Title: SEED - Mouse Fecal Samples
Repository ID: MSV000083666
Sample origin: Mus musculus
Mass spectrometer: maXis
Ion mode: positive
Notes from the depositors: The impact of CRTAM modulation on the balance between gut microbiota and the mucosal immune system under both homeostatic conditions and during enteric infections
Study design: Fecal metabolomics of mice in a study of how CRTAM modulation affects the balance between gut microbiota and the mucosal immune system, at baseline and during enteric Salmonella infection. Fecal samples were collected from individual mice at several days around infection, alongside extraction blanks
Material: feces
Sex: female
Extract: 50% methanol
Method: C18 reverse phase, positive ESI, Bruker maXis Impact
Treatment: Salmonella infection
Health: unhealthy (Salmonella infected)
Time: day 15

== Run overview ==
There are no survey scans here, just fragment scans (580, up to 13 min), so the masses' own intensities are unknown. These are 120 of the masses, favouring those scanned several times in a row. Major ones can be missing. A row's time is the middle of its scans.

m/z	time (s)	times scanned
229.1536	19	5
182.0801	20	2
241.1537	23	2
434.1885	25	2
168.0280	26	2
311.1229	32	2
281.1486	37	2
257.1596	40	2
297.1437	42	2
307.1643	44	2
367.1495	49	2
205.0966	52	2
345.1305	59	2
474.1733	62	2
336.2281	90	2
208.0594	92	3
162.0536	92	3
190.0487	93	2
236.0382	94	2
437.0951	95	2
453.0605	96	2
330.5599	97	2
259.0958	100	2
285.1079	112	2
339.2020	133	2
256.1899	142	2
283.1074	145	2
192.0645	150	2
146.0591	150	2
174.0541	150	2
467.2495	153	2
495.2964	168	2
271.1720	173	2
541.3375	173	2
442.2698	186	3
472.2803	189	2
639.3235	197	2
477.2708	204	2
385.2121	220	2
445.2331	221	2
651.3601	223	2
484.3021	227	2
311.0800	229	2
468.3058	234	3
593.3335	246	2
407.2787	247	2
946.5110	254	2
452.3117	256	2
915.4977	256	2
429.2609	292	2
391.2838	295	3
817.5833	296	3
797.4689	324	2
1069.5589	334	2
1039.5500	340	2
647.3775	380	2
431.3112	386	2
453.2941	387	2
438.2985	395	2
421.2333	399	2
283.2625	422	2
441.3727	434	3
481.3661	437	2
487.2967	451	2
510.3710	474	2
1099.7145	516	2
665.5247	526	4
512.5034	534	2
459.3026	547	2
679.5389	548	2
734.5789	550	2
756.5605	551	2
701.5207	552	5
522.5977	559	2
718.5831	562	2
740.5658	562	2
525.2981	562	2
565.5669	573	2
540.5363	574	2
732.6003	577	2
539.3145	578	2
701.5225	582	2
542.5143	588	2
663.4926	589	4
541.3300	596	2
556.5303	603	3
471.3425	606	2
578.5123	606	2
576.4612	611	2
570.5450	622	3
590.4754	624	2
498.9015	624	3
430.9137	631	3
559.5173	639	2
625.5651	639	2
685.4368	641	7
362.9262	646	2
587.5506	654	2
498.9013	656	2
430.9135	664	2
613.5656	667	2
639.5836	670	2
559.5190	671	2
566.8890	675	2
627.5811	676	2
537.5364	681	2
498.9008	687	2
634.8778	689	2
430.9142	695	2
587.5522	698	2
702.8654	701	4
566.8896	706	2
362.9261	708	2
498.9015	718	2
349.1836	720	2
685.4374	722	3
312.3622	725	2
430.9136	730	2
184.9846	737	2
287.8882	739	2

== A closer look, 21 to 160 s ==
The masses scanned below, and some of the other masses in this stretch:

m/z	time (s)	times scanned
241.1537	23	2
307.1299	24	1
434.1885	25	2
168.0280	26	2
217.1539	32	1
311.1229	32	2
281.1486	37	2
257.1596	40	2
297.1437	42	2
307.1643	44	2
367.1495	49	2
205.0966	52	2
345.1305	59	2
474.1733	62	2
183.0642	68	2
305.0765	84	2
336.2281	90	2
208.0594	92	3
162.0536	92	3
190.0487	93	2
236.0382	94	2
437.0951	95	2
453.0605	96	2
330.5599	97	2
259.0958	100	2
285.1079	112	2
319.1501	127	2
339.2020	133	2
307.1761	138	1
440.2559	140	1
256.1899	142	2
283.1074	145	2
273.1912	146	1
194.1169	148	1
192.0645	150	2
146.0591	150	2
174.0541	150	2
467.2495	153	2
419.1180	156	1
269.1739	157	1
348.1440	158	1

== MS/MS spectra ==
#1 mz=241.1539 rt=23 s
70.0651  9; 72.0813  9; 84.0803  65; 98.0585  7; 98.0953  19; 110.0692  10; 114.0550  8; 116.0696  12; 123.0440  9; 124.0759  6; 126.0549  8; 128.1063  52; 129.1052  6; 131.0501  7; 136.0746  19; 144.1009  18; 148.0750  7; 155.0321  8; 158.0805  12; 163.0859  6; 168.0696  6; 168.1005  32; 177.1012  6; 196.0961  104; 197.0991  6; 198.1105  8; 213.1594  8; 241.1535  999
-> The ion is C12H21N2O3+. (p = 0.95).
Annotated peaks: 70.0651 C4H8N+; 72.0813 C4H10N+; 84.0803 C5H10N+; 98.0585 C5H8NO+; 98.0953 C6H12N+; 114.0550 C5H8NO2+; 116.0696 C5H10NO2+; 123.0440 C7H7O2+; 124.0759 C7H10NO+; 126.0549 C6H8NO2+; 128.1063 C7H14NO+; 136.0746 C8H10NO+; 144.1009 C7H14NO2+ (C5H7NO lost); 148.0750 C9H10NO+; 158.0805 C7H12NO3+ (C5H9N lost); 163.0859 C9H11N2O+; 168.1005 C9H14NO2+ (C3H7NO lost); 177.1012 C10H13N2O+; 196.0961 C10H14NO3+ (C2H7N lost); 198.1105 C10H16NO3+ (C2H5N lost); 213.1594 C11H21N2O2+ (CO lost); 241.1535 precursor

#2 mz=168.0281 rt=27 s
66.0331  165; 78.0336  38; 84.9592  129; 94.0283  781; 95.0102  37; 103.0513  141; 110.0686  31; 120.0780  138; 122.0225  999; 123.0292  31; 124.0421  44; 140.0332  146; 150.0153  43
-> Likely formula C7H5NO4 ([M+H]+, ion C7H6NO4+). (p = 0.99).
Candidates for C7H5NO4 [M+H]+, with the chance of each: 0.24 2,6-Pyridinedicarboxylic acid, O=C(O)c1cccc(C(=O)O)n1; 0.05 4-formyl-6-oxo-1H-pyridine-2-carboxylic acid, O=Cc1cc(C(=O)O)[nH]c(=O)c1; 0.04 6-formyl-5-hydroxypyridine-2-carboxylic acid, O=Cc1nc(C(=O)O)ccc1O; 0.67 something else
Annotated peaks: 66.0331 C4H4N+; 94.0283 C5H4NO+ (C2H2O3 lost); 122.0225 C6H4NO2+ (CH2O2 lost); 140.0332 C6H6NO3+ (CO lost)

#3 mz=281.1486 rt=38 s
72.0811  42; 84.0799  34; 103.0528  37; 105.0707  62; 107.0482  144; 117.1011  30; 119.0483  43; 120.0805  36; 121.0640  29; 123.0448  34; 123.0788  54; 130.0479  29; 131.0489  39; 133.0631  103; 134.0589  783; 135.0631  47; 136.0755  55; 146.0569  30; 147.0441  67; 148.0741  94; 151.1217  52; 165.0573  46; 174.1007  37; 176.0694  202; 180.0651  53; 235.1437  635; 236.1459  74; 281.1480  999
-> Tentative composition C14H21N2O4+. (p = 0.90). Class: Carboxylic acids and derivatives.
Candidates for C14H20N2O4 [M+H]+, with the chance of each: 0.17 CCC(C)C(N=Cc1c(CO)cnc(C)c1O)C(=O)O; 0.03 Val-Tyr, CC(C)C(N)C(=O)NC(Cc1ccc(O)cc1)C(=O)O; 0.80 something else
Annotated peaks: 72.0811 C4H10N+; 84.0799 C5H10N+; 103.0528 C8H7+; 107.0482 C7H7O+; 119.0483 C8H7O+; 120.0805 C8H10N+; 123.0788 C8H11O+; 131.0489 C9H7O+; 133.0631 C9H9O+; 134.0589 C8H8NO+; 136.0755 C8H10NO+; 147.0441 C9H7O2+; 148.0741 C9H10NO+; 151.1217 C9H15N2+; 176.0694 C10H10NO2+; 180.0651 C9H10NO3+; 235.1437 C13H19N2O2+ (CH2O2 lost); 281.1480 precursor

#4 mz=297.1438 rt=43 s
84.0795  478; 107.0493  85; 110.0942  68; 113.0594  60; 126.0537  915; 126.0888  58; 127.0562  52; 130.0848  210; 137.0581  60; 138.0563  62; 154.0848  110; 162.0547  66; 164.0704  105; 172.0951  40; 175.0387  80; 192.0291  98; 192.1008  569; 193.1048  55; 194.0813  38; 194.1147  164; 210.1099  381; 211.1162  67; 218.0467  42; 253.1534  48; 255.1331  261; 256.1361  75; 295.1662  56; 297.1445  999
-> Likely formula C14H20N2O5 ([M+H]+, ion C14H21N2O5+). (p = 0.91).
Candidates for C14H20N2O5 [M+H]+, with the chance of each: 0.07 CC(=O)NC(CCCCn1cc(O)c(=O)cc1C)C(=O)O (in silico); 0.05 CC(=O)NC(CCCCn1ccc(=O)c(O)c1C)C(=O)O (in silico); 0.04 CC(=O)NC(CCCCNCC(=O)c1ccco1)C(=O)O (in silico); 0.84 something else
Annotated peaks: 84.0795 C5H10N+; 107.0493 C7H7O+; 113.0594 C6H9O2+; 126.0537 C6H8NO2+; 130.0848 C6H12NO2+; 137.0581 C8H9O2+; 154.0848 C8H12NO2+; 162.0547 C9H8NO2+; 164.0704 C9H10NO2+; 172.0951 C8H14NO3+; 192.1008 C11H14NO2+; 210.1099 C11H16NO3+ (C3H5NO2 lost); 253.1534 C13H21N2O3+ (CO2 lost); 255.1331 C12H19N2O4+ (C2H2O lost); 297.1445 precursor

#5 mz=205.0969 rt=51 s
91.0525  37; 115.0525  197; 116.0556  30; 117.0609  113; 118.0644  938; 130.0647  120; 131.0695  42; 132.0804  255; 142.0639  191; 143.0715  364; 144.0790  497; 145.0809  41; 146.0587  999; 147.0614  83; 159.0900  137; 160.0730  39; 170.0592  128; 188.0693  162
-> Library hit: Tryptophan; C11H12N2O2; [M+H]+; NC(Cc1c[nH]c2ccccc12)C(=O)O.
Annotated peaks: 91.0525 C7H7+; 115.0525 C9H7+ (C2H6N2O2 lost); 118.0644 C8H8N+ (C3H5NO2 lost); 130.0647 C9H8N+ indolylmethyl (quinolinium); 132.0804 C9H10N+ (C2H3NO2 lost); 142.0639 C10H8N+ (CH5NO2 lost); 143.0715 C10H9N+•; 144.0790 C10H10N+ (CH3NO2 lost); 146.0587 C9H8NO+ (C2H5NO lost); 159.0900 C10H11N2+ tryptophan immonium; 170.0592 C11H8NO+ (H2O + NH3 lost); 188.0693 C11H10NO2+ (NH3 lost)

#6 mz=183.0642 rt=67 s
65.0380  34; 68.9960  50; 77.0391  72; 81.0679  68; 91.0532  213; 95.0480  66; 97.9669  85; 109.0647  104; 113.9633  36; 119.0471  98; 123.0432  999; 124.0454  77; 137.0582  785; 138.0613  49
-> Likely formula C9H10O4 ([M+H]+, ion C9H11O4+). (p = 1.00).
Candidates for C9H10O4 [M+H]+, with the chance of each: 0.29 3,5-Dihydroxyphenylpropionoic acid, O=C(O)CCc1cc(O)cc(O)c1; 0.03 O=C(O)CCC1=CC(=O)C(O)C=C1 (in silico); 0.03 Hydroxyphenyllactic acid, O=C(O)C(O)Cc1ccc(O)cc1; 0.65 something else
Annotated peaks: 68.9960 C3HO2+; 77.0391 C6H5+; 91.0532 C7H7+ (C2H4O4 lost); 95.0480 C6H7O+ (C3H4O3 lost); 109.0647 C7H9O+ (C2H2O3 lost); 123.0432 C7H7O2+ (C2H4O2 lost); 137.0582 C8H9O2+ (CH2O2 lost)

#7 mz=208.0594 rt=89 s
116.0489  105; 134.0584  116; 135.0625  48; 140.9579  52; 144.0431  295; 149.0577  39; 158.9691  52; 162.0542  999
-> Likely formula C10H9NO4 ([M+H]+, ion C10H10NO4+). (p = 0.98). Class: Indoles and derivatives.
Candidates for C10H9NO4 [M+H]+, with the chance of each: 0.14 2-(7-hydroxy-2-oxo-1,3-dihydroindol-3-yl)acetic acid, O=C(O)CC1C(=O)Nc2c(O)cccc21; 0.05 2-(6-hydroxy-2-oxo-1,3-dihydroindol-3-yl)acetic acid, O=C(O)CC1C(=O)Nc2cc(O)ccc21; 0.03 2-(5-hydroxy-2-oxo-1,3-dihydroindol-3-yl)acetic acid, O=C(O)CC1C(=O)Nc2ccc(O)cc21 (in silico); 0.78 something else
Annotated peaks: 116.0489 C8H6N+ (C2H4O4 lost); 134.0584 C8H8NO+ (C2H2O3 lost); 144.0431 C9H6NO+ (CH2O2 + H2O lost); 162.0542 C9H8NO2+ (CH2O2 lost)

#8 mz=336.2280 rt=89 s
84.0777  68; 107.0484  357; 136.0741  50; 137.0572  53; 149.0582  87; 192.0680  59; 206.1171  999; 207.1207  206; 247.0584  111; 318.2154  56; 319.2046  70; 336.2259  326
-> Likely formula C18H29N3O3 ([M+H]+, ion C18H30N3O3+). (p = 0.96). Class: Phenols.
Candidates for C18H29N3O3 [M+H]+, with the chance of each: 0.22 CC(=O)NCCCCNCCCNC(=O)CCc1ccc(O)cc1 (in silico); 0.78 something else
Annotated peaks: 107.0484 C7H7O+; 136.0741 C8H10NO+; 149.0582 C9H9O2+; 206.1171 C12H16NO2+; 318.2154 C18H28N3O2+ (H2O lost); 336.2259 precursor

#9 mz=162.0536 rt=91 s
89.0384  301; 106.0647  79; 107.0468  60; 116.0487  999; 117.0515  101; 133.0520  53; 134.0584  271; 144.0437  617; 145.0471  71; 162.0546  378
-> The ion is C9H8NO2+. (p = 1.00).
Annotated peaks: 89.0384 C7H5+ (C2H3NO2 lost); 106.0647 C7H8N+ (C2O2 lost); 116.0487 C8H6N+ (CH2O2 lost); 134.0584 C8H8NO+ (CO lost); 144.0437 C9H6NO+ (H2O lost); 162.0546 precursor

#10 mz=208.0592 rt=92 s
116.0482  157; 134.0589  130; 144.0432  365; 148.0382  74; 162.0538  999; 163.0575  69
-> Likely formula C10H9NO4 ([M+H]+, ion C10H10NO4+). (p = 1.00). Class: Indoles and derivatives.
Candidates for C10H9NO4 [M+H]+, with the chance of each: 0.14 2-(7-hydroxy-2-oxo-1,3-dihydroindol-3-yl)acetic acid, O=C(O)CC1C(=O)Nc2c(O)cccc21; 0.05 2-(6-hydroxy-2-oxo-1,3-dihydroindol-3-yl)acetic acid, O=C(O)CC1C(=O)Nc2cc(O)ccc21; 0.03 2-(5-hydroxy-2-oxo-1,3-dihydroindol-3-yl)acetic acid, O=C(O)CC1C(=O)Nc2ccc(O)cc21 (in silico); 0.78 something else
Annotated peaks: 116.0482 C8H6N+ (C2H4O4 lost); 134.0589 C8H8NO+ (C2H2O3 lost); 144.0432 C9H6NO+ (CH2O2 + H2O lost); 148.0382 C8H6NO2+ (C2H4O2 lost); 162.0538 C9H8NO2+ (CH2O2 lost)

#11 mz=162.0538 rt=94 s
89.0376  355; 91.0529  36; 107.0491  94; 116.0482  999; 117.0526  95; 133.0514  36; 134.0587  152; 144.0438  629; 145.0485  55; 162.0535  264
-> The ion is C9H8NO2+. (p = 1.00).
Annotated peaks: 89.0376 C7H5+ (C2H3NO2 lost); 107.0491 C7H7O+ (C2HNO lost); 116.0482 C8H6N+ (CH2O2 lost); 134.0587 C8H8NO+ (CO lost); 144.0438 C9H6NO+ (H2O lost); 162.0535 precursor

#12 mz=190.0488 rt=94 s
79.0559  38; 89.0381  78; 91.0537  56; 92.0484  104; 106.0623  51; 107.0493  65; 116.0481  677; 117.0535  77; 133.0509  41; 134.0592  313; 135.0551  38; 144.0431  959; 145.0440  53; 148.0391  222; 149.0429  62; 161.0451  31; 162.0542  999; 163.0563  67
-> Comes out with scan 7, and the two masses fit one molecule, C10H9NO4, as [M+H]+ there and [M+H-H2O]+ here. That would make the ion C10H8NO3+.
Annotated peaks: 89.0381 C7H5+; 91.0537 C7H7+ (C3HNO3 lost); 107.0493 C7H7O+ (C3HNO2 lost); 116.0481 C8H6N+ (C2H2O3 lost); 134.0592 C8H8NO+ (C2O2 lost); 144.0431 C9H6NO+ (CH2O2 lost); 162.0542 C9H8NO2+ (CO lost)

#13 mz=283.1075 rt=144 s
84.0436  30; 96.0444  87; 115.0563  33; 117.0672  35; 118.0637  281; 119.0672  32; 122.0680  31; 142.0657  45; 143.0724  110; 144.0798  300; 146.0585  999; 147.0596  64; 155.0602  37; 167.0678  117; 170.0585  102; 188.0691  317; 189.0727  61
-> The ion is C16H15N2O3+. (p = 0.94).
Candidates for C16H15N2O3 [M]+, with the chance of each: 0.23 O=C(O)C(Cc1c[nH]c2ccccc12)[n+]1cccc(O)c1 (in silico); 0.77 something else
Annotated peaks: 96.0444 C5H6NO+; 118.0637 C8H8N+; 143.0724 C10H9N+•; 144.0798 C10H10N+; 146.0585 C9H8NO+; 170.0585 C11H8NO+; 188.0691 C11H10NO2+ (C5H5NO lost)

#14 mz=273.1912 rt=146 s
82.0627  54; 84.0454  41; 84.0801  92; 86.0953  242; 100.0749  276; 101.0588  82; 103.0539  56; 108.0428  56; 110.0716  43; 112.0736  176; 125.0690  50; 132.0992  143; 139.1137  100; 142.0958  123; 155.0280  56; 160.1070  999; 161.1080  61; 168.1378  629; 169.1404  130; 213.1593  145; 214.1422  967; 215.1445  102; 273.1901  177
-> Likely formula C12H24N4O3 ([M+H]+, ion C12H25N4O3+). (p = 0.95). Class: Carboxylic acids and derivatives.
Candidates for C12H24N4O3 [M+H]+, with the chance of each: 0.18 CCC(C)C(NC(=O)CCCCNC(=N)N)C(=O)O (in silico); 0.04 CC(C)CC(NC(=O)CCCCNC(=N)N)C(=O)O (in silico); 0.78 something else
Annotated peaks: 84.0801 C5H10N+; 86.0953 C5H12N+; 100.0749 C5H10NO+; 101.0588 C5H9O2+; 103.0539 C8H7+; 108.0428 C6H6NO+; 125.0690 C6H9N2O+; 142.0958 C6H12N3O+; 160.1070 C6H14N3O2+; 168.1378 C10H18NO+; 213.1593 C11H21N2O2+ (CH4N2O lost); 214.1422 C11H20NO3+ (CH5N3 lost); 273.1901 precursor

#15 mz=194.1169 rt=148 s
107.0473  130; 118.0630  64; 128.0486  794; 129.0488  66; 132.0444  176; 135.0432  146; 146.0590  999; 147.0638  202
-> The ion is C11H16NO2+. (p = 0.99).
Annotated peaks: 128.0486 C9H6N+; 132.0444 C8H6NO+; 135.0432 C8H7O2+ (C3H9N lost); 146.0590 C9H8NO+

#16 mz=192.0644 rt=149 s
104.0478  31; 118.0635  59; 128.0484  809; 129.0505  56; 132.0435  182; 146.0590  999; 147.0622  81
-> Putatively (2-oxo-2,3-dihydro-1H-indol-3-yl)acetic acid (C10H9NO3, [M+H]+): O=C(O)CC1C(O)=Nc2ccccc21 A positional isomer or stereoisomer could give the same spectrum. Compound class: Organoheterocyclic compounds > Indoles and derivatives.
Annotated peaks: 104.0478 C7H6N+ (C3H4O3 lost); 118.0635 C8H8N+ (C2H2O3 lost); 128.0484 C9H6N+ (CH2O2 + H2O lost); 132.0435 C8H6NO+ (C2H4O2 lost); 146.0590 C9H8NO+ (CH2O2 lost)

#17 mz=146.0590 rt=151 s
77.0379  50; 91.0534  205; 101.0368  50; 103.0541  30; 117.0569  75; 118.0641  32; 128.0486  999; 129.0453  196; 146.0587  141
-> The ion is C9H8NO+. (p = 1.00). Class: Isoquinolines and derivatives.
Annotated peaks: 77.0379 C6H5+ (C3H3NO lost); 91.0534 C7H7+ (C2HNO lost); 128.0486 C9H6N+ (H2O lost); 146.0587 precursor

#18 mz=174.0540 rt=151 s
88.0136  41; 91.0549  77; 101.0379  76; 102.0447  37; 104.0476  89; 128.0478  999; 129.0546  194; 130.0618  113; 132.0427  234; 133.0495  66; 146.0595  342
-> Appears at about the same time as scan 16, and together they fit one molecule, C10H9NO3, as [M+H]+ there and [M+H-H2O]+ here. That would make the ion C10H8NO2+.
Annotated peaks: 101.0379 C8H5+ (C2H3NO2 lost); 128.0478 C9H6N+ (CH2O2 lost); 132.0427 C8H6NO+ (C2H2O lost); 146.0595 C9H8NO+ (CO lost)

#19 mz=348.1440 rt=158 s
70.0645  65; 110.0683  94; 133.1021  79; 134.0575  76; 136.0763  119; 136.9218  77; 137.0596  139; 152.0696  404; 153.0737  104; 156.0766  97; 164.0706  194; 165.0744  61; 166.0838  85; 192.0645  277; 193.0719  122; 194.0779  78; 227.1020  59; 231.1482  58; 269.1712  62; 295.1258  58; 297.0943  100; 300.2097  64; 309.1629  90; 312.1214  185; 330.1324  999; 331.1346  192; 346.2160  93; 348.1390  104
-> Likely formula C18H21NO6 ([M+H]+, ion C18H22NO6+). (p = 0.90).
Annotated peaks: 70.0645 C4H8N+; 137.0596 C8H9O2+; 152.0696 C8H10NO2+; 164.0706 C9H10NO2+; 192.0645 C10H10NO3+; 193.0719 C10H11NO3+•; 312.1214 C18H18NO4+ (2 H2O lost); 330.1324 C18H20NO5+ (H2O lost); 348.1390 precursor

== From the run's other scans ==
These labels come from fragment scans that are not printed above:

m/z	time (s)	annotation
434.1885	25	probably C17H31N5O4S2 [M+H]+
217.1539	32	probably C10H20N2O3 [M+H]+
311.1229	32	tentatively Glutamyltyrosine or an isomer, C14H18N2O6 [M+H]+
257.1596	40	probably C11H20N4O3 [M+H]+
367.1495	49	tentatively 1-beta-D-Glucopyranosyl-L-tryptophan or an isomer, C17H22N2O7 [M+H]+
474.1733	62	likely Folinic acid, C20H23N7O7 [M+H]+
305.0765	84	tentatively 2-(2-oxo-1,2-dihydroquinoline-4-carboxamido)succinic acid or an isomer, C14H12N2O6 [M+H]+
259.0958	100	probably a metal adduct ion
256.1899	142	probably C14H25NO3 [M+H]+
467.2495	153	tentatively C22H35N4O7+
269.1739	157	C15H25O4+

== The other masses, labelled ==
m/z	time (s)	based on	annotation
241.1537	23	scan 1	C12H21N2O3+
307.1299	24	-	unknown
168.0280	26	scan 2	probably C7H5NO4 [M+H]+
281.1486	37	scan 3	tentatively C14H21N2O4+
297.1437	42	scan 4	probably C14H20N2O5 [M+H]+
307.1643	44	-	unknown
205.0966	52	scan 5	putatively Tryptophan, C11H12N2O2 [M+H]+
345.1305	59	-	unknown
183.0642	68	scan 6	probably C9H10O4 [M+H]+
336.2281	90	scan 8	probably C18H29N3O3 [M+H]+
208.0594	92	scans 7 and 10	probably C10H9NO4 [M+H]+
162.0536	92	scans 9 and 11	C9H8NO2+
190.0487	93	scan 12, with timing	probably [M+H-H2O]+ of the molecule that gives 208.0594 (C10H9NO4)
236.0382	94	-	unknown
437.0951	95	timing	probably [2M+Na]+ of the molecule that gives 208.0594 (C10H9NO4)
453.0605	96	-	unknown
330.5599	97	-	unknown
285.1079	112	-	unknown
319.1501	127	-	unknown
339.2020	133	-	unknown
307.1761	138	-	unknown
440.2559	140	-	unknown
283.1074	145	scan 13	C16H15N2O3+
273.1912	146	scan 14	probably C12H24N4O3 [M+H]+
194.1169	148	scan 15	C11H16NO2+
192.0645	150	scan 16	putatively (2-oxo-2,3-dihydro-1H-indol-3-yl)acetic acid, C10H9NO3 [M+H]+
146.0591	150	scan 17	C9H8NO+
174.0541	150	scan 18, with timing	probably [M+H-H2O]+ of the molecule that gives 192.0645 (putatively (2-oxo-2,3-dihydro-1H-indol-3-yl)acetic acid)
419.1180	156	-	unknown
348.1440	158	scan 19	probably C18H21NO6 [M+H]+

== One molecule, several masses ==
- At 92 s, 3 masses probably come from one molecule, C10H9NO4: 208.0594 [M+H]+, 190.0487 [M+H-H2O]+ and 437.0951 [2M+Na]+.
- At 150 s, 2 masses probably come from one molecule, putatively (2-oxo-2,3-dihydro-1H-indol-3-yl)acetic acid (C10H9NO3): 192.0645 [M+H]+ and 174.0541 [M+H-H2O]+.